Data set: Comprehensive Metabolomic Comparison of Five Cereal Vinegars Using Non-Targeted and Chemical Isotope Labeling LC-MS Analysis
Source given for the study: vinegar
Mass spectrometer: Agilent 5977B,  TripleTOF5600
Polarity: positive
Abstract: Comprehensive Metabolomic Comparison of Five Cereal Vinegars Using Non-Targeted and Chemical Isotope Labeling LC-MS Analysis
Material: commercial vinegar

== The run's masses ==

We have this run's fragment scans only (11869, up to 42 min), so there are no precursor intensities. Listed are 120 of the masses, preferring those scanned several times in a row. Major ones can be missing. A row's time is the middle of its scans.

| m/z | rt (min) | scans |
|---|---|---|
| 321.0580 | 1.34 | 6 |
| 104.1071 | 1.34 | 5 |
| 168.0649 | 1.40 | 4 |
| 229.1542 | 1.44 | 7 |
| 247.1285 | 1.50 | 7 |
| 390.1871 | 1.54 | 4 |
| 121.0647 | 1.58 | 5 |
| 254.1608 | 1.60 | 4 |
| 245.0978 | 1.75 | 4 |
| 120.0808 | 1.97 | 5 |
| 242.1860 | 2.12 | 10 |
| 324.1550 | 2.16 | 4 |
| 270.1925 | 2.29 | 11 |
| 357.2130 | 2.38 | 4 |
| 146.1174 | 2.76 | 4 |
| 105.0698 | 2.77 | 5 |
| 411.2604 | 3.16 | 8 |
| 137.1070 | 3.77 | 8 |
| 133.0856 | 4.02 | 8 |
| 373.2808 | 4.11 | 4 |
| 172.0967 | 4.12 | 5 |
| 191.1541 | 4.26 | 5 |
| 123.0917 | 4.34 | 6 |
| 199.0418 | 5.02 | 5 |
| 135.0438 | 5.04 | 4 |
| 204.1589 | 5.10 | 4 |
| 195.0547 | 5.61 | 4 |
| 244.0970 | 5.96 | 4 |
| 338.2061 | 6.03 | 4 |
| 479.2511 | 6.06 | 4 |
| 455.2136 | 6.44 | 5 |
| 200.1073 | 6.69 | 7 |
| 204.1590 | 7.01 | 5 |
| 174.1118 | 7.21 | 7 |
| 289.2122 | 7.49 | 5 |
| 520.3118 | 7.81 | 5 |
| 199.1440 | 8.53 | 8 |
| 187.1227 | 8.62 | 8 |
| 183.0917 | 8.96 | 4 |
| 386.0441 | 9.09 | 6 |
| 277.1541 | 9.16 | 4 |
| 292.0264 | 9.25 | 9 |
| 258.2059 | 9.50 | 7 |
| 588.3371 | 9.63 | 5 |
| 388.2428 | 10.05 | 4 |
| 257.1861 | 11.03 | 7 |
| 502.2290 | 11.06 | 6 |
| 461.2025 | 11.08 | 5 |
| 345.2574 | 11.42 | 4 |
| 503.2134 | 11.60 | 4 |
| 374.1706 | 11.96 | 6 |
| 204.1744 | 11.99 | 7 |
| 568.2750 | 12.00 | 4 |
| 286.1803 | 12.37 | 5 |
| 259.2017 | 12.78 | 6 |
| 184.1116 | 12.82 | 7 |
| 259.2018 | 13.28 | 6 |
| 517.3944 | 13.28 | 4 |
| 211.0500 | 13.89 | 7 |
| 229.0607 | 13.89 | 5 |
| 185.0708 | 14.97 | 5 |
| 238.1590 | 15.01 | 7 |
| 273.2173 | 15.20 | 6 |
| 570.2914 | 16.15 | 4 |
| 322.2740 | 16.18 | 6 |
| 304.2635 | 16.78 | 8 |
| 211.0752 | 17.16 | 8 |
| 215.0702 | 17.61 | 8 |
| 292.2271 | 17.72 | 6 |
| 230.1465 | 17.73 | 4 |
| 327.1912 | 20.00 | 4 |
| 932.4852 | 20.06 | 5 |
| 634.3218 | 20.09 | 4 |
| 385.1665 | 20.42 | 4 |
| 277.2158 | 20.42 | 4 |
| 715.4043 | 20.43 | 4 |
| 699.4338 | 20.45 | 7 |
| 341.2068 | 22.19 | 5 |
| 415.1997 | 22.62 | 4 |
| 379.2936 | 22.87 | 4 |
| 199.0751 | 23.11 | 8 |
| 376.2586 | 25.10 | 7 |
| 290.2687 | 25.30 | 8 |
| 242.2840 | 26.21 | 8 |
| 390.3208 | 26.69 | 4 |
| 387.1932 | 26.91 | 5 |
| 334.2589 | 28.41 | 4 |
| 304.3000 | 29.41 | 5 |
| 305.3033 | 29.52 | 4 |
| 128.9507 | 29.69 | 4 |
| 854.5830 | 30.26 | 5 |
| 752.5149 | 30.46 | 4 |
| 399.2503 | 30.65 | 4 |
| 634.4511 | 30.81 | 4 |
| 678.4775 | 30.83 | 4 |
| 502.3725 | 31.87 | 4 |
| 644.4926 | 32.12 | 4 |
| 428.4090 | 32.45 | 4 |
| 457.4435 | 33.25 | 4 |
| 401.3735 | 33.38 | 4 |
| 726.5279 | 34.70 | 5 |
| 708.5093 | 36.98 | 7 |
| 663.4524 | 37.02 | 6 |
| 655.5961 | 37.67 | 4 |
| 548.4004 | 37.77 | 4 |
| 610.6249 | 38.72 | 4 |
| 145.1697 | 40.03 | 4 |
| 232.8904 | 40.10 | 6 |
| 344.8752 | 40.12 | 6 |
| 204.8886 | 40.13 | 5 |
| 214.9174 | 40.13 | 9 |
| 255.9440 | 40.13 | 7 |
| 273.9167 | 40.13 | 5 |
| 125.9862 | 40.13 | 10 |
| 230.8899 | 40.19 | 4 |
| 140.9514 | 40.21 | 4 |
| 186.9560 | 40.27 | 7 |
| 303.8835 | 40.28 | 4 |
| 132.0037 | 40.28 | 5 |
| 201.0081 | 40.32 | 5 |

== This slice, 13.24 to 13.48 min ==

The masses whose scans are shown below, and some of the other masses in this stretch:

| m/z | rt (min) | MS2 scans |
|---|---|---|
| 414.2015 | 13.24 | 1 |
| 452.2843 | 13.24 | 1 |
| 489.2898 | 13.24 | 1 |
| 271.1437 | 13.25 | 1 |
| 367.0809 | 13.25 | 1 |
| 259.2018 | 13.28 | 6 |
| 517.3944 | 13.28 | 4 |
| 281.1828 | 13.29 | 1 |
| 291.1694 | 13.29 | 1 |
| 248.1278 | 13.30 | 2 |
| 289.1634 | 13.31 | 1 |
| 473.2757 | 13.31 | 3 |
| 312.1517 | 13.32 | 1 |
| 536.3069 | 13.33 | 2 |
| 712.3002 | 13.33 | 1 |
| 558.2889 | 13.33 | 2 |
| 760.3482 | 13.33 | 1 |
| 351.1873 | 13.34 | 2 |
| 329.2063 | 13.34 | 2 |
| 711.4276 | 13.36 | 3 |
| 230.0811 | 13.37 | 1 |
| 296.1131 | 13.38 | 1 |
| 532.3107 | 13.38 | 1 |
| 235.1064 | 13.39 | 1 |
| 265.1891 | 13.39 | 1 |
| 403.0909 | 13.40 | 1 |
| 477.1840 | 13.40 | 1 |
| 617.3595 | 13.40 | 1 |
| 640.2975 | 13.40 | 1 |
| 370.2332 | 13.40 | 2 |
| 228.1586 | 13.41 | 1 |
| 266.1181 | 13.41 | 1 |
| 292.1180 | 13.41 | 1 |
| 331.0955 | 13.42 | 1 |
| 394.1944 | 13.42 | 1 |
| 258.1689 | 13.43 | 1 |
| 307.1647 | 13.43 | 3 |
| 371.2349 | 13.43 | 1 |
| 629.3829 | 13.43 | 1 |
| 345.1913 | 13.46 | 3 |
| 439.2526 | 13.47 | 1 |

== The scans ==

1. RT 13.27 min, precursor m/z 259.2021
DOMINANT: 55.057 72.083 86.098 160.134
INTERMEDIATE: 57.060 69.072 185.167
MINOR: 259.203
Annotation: Ion formula C13H27N2O3+; adduct and structure open. Possibly formed in the source. Some main peaks are unassigned, so the spectrum may be mixed.

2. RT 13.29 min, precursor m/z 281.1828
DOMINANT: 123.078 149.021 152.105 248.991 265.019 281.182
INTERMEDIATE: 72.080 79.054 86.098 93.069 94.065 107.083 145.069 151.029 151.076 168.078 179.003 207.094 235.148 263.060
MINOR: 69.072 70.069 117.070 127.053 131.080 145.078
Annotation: Likely formula C13H26N2O3 ([M+Na]+, ion C13H26N2NaO3+). Another ion of the same compound would help confirm this. Estimated probability 0.91.
Peak assignments: 72.080 C4H10N+ | 79.054 C6H7+ | 86.098 C5H12N+ (loss of C8H14NNaO3) | 93.069 C7H9+ | 94.065 C6H8N+ | 117.070 C9H9+ | 123.078 C6H12NaO+ (loss of C7H14N2O2) | 151.076 C9H11O2+ | 152.105 C7H15NNaO+ (loss of C6H11NO2) | 281.182 C13H26N2NaO3+ precursor

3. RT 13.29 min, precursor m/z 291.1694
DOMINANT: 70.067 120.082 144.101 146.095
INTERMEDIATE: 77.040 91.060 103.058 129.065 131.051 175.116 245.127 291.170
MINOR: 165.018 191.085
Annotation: Best ion formula, uncertain: C16H23N2O3+. Another ion of the same compound would help confirm this.

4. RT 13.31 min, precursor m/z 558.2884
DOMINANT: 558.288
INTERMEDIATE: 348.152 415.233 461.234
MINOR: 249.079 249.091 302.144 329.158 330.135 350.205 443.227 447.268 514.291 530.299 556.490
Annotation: Likely formula C26H41N5O7 ([M+Na]+, ion C26H41N5NaO7+). Estimated probability 0.99.
Peak assignments: 249.091 C17H13O2+ | 330.135 C18H20NO5+ | 461.234 C21H34N4NaO6+ (loss of C5H7NO) | 530.299 C25H41N5NaO6+ (loss of CO) | 558.288 C26H41N5NaO7+ precursor
Possible structures for C26H41N5O7 [M+Na]+ (probability): CCC(C)C(NC(=O)C(NC(=O)C1CCCN1C(=O)C1CCC(=O)N1)C(C)C)C(=O)N1CCCC1C(=O)O (in silico), p=0.07 | CC(C)CC(NC(=O)C(NC(=O)C1CCCN1C(=O)C1CCC(=O)N1)C(C)C)C(=O)N1CCCC1C(=O)O (in silico), p=0.04 | none of these, p=0.89

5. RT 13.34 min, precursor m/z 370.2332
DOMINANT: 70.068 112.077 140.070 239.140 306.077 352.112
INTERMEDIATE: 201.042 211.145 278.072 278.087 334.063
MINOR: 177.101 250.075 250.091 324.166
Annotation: Likely formula C18H31N3O5 ([M+H]+, ion C18H32N3O5+). Estimated probability 0.95.
Peak assignments: 112.077 C6H10NO+ | 140.070 C7H10NO2+ | 177.101 C10H13N2O+ (loss of C8H19NO4) | 211.145 C11H19N2O2+ (loss of C7H13NO3) | 239.140 C12H19N2O3+ (loss of C6H13NO2)
Possible structures for C18H31N3O5 [M+H]+ (probability): CCC(C)C(NC(=O)C(NC(=O)C1CCCN1C(C)=O)C(C)C)C(=O)O (in silico), p=0.09 | CC(=O)N1CCCC1C(=O)NC(C(=O)NC(CC(C)C)C(=O)O)C(C)C (in silico), p=0.05 | none of these, p=0.86

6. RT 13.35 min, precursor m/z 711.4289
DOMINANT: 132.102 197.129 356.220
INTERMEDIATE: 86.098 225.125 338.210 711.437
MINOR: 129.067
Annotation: Ion formula C34H59N6O10+; adduct and structure open. Estimated probability 0.96.
Peak assignments: 86.098 C5H12N+ | 132.102 C6H14NO2+ | 197.129 C10H17N2O2+ | 225.125 C11H17N2O3+ | 711.437 C34H59N6O10+ precursor

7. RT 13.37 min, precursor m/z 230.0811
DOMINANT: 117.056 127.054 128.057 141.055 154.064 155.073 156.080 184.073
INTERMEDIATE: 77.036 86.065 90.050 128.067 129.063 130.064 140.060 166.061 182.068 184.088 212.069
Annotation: Losses from the precursor: C2H2O3 to 156.080. Low-mass fragments fit 127.054 C10H7+.

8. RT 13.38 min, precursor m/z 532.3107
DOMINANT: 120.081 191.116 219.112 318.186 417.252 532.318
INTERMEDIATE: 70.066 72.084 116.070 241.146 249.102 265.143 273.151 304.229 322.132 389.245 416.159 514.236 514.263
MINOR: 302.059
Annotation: Low-mass fragments fit 120.081 C8H10N+, 116.070 C5H10NO2+, 70.066 C4H8N+.

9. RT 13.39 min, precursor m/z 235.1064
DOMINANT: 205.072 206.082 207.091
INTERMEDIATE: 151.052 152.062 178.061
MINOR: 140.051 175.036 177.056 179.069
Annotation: Ranked ion formulas (unconfirmed): C12H15N2O3+, score 0.72. Top candidate: [M+H]+ of C12H14N2O3. Under C12H15N2O3+: assigned ions: 206.082 C11H12NO3+, 179.069 C10H11O3+, 177.056 C10H9O3+.

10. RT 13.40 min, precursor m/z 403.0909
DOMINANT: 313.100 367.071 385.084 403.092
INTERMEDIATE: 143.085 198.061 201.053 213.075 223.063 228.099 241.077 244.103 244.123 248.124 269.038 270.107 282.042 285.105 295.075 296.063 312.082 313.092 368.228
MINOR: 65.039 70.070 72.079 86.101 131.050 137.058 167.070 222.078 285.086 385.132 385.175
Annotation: Level 4: C17H17F3N2O4S | [M+H]+.
Peak assignments: 137.058 C6H8F3+ | 143.085 C11H11+ | 222.078 C8H16NO4S+ (loss of C9H2F3N) | 228.099 C12H13F3N+ (loss of C5H5NO4S) | 313.092 C15H18FO4S+ (loss of C2F2N2) | 367.071 C17H14F3N2O2S+ (loss of 2 H2O) | 385.084 C17H16F3N2O3S+ (loss of H2O) | 403.092 C17H18F3N2O4S+ precursor

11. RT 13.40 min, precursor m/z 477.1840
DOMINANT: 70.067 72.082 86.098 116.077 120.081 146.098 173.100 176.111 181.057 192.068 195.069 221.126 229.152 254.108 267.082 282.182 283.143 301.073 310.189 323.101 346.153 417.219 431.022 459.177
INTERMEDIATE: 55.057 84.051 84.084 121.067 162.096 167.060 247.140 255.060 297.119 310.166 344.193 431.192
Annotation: Losses from the precursor: H2O to 459.177. Low-mass fragments fit 120.081 C8H10N+, 72.082 C4H10N+.

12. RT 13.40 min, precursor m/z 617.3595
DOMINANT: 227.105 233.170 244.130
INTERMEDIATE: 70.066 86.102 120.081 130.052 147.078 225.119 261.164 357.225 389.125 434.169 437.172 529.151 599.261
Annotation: Low-mass fragments fit 120.081 C8H10N+, 70.066 C4H8N+.

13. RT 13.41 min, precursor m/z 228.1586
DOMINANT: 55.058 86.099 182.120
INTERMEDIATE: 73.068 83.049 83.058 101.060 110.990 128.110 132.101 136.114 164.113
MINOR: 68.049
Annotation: Best ion formula, uncertain: C12H22NO3+. The call may need more than this one scan. Some main peaks are unassigned, so the spectrum may be mixed.

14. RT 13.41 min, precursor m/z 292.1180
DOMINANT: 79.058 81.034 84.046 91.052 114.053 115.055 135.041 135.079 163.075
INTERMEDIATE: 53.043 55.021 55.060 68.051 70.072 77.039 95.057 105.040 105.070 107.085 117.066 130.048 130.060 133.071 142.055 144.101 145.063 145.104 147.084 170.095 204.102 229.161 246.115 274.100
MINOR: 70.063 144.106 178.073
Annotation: Likely formula C15H17NO5 ([M+H]+, ion C15H18NO5+).

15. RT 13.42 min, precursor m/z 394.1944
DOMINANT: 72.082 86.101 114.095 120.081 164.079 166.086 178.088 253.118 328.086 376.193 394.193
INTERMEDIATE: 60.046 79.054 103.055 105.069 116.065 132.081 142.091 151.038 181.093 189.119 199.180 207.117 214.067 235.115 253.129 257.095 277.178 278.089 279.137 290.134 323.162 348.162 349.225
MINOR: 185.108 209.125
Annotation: Low-mass fragments fit 132.081 C9H10N+, 120.081 C8H10N+, 103.055 C8H7+, 79.054 C6H7+.

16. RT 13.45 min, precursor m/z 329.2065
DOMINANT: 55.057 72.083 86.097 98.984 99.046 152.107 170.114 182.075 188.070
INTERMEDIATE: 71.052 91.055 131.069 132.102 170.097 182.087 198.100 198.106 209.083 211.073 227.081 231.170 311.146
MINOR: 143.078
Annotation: Low-mass fragments fit 170.097 C12H12N+, 91.055 C7H7+, 86.097 C5H12N+.

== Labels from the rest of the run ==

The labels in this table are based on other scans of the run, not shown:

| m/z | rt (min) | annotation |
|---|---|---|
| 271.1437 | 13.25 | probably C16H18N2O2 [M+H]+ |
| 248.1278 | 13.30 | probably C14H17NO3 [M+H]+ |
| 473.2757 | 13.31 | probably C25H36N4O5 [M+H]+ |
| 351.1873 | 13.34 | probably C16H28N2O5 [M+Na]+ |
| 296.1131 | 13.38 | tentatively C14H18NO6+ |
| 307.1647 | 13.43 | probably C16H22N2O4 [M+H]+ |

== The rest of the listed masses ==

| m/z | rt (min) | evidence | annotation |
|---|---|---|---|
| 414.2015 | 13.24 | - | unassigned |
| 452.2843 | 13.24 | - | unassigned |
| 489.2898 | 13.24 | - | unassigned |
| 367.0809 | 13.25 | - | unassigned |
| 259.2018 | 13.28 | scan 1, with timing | probably [M+H]+ of the molecule that gives 281.1828 (C13H26N2O3) |
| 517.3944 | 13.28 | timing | probably [2M+H]+ of the molecule that gives 281.1828 (C13H26N2O3) |
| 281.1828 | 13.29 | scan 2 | probably C13H26N2O3 [M+Na]+ |
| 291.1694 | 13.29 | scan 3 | tentatively C16H23N2O3+ |
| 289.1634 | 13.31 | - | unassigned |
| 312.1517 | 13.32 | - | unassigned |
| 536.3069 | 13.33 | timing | probably [M+H]+ of the molecule that gives 558.2889 (C26H41N5O7) |
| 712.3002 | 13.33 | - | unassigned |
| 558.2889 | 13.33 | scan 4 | probably C26H41N5O7 [M+Na]+ |
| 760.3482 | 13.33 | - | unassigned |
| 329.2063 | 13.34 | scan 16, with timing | probably [M+H]+ of the molecule that gives 351.1873 (C16H28N2O5) |
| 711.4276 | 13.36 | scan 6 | C34H59N6O10+ |
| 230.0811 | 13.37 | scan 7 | unassigned |
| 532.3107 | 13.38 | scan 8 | unassigned |
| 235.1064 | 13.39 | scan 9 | unassigned |
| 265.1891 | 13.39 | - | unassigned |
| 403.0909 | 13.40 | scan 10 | probably C17H17F3N2O4S [M+H]+ |
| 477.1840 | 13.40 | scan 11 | unassigned |
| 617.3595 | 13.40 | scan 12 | unassigned |
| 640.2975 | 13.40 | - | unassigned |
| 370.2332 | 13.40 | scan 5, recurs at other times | probably C18H31N3O5 [M+H]+ (perhaps background, or a peak's tail) |
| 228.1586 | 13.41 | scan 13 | tentatively C12H22NO3+ (the spectrum may be mixed) |
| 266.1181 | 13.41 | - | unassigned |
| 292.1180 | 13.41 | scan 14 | probably C15H17NO5 [M+H]+ |
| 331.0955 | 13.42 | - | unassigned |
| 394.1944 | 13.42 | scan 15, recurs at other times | unassigned (perhaps background, or a peak's tail) |
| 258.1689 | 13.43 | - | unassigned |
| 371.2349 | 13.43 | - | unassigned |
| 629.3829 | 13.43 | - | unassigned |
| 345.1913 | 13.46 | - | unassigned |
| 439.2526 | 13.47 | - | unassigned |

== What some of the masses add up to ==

- At 13.29 min, 3 masses probably come from one molecule, C13H26N2O3: 281.1828 [M+Na]+, 259.2018 [M+H]+ and 517.3944 [2M+H]+.
- At 13.33 min, 2 masses probably come from one molecule, C26H41N5O7: 558.2889 [M+Na]+ and 536.3069 [M+H]+.
- At 13.34 min, 2 masses probably come from one molecule, C16H28N2O5: 351.1873 [M+Na]+ and 329.2063 [M+H]+.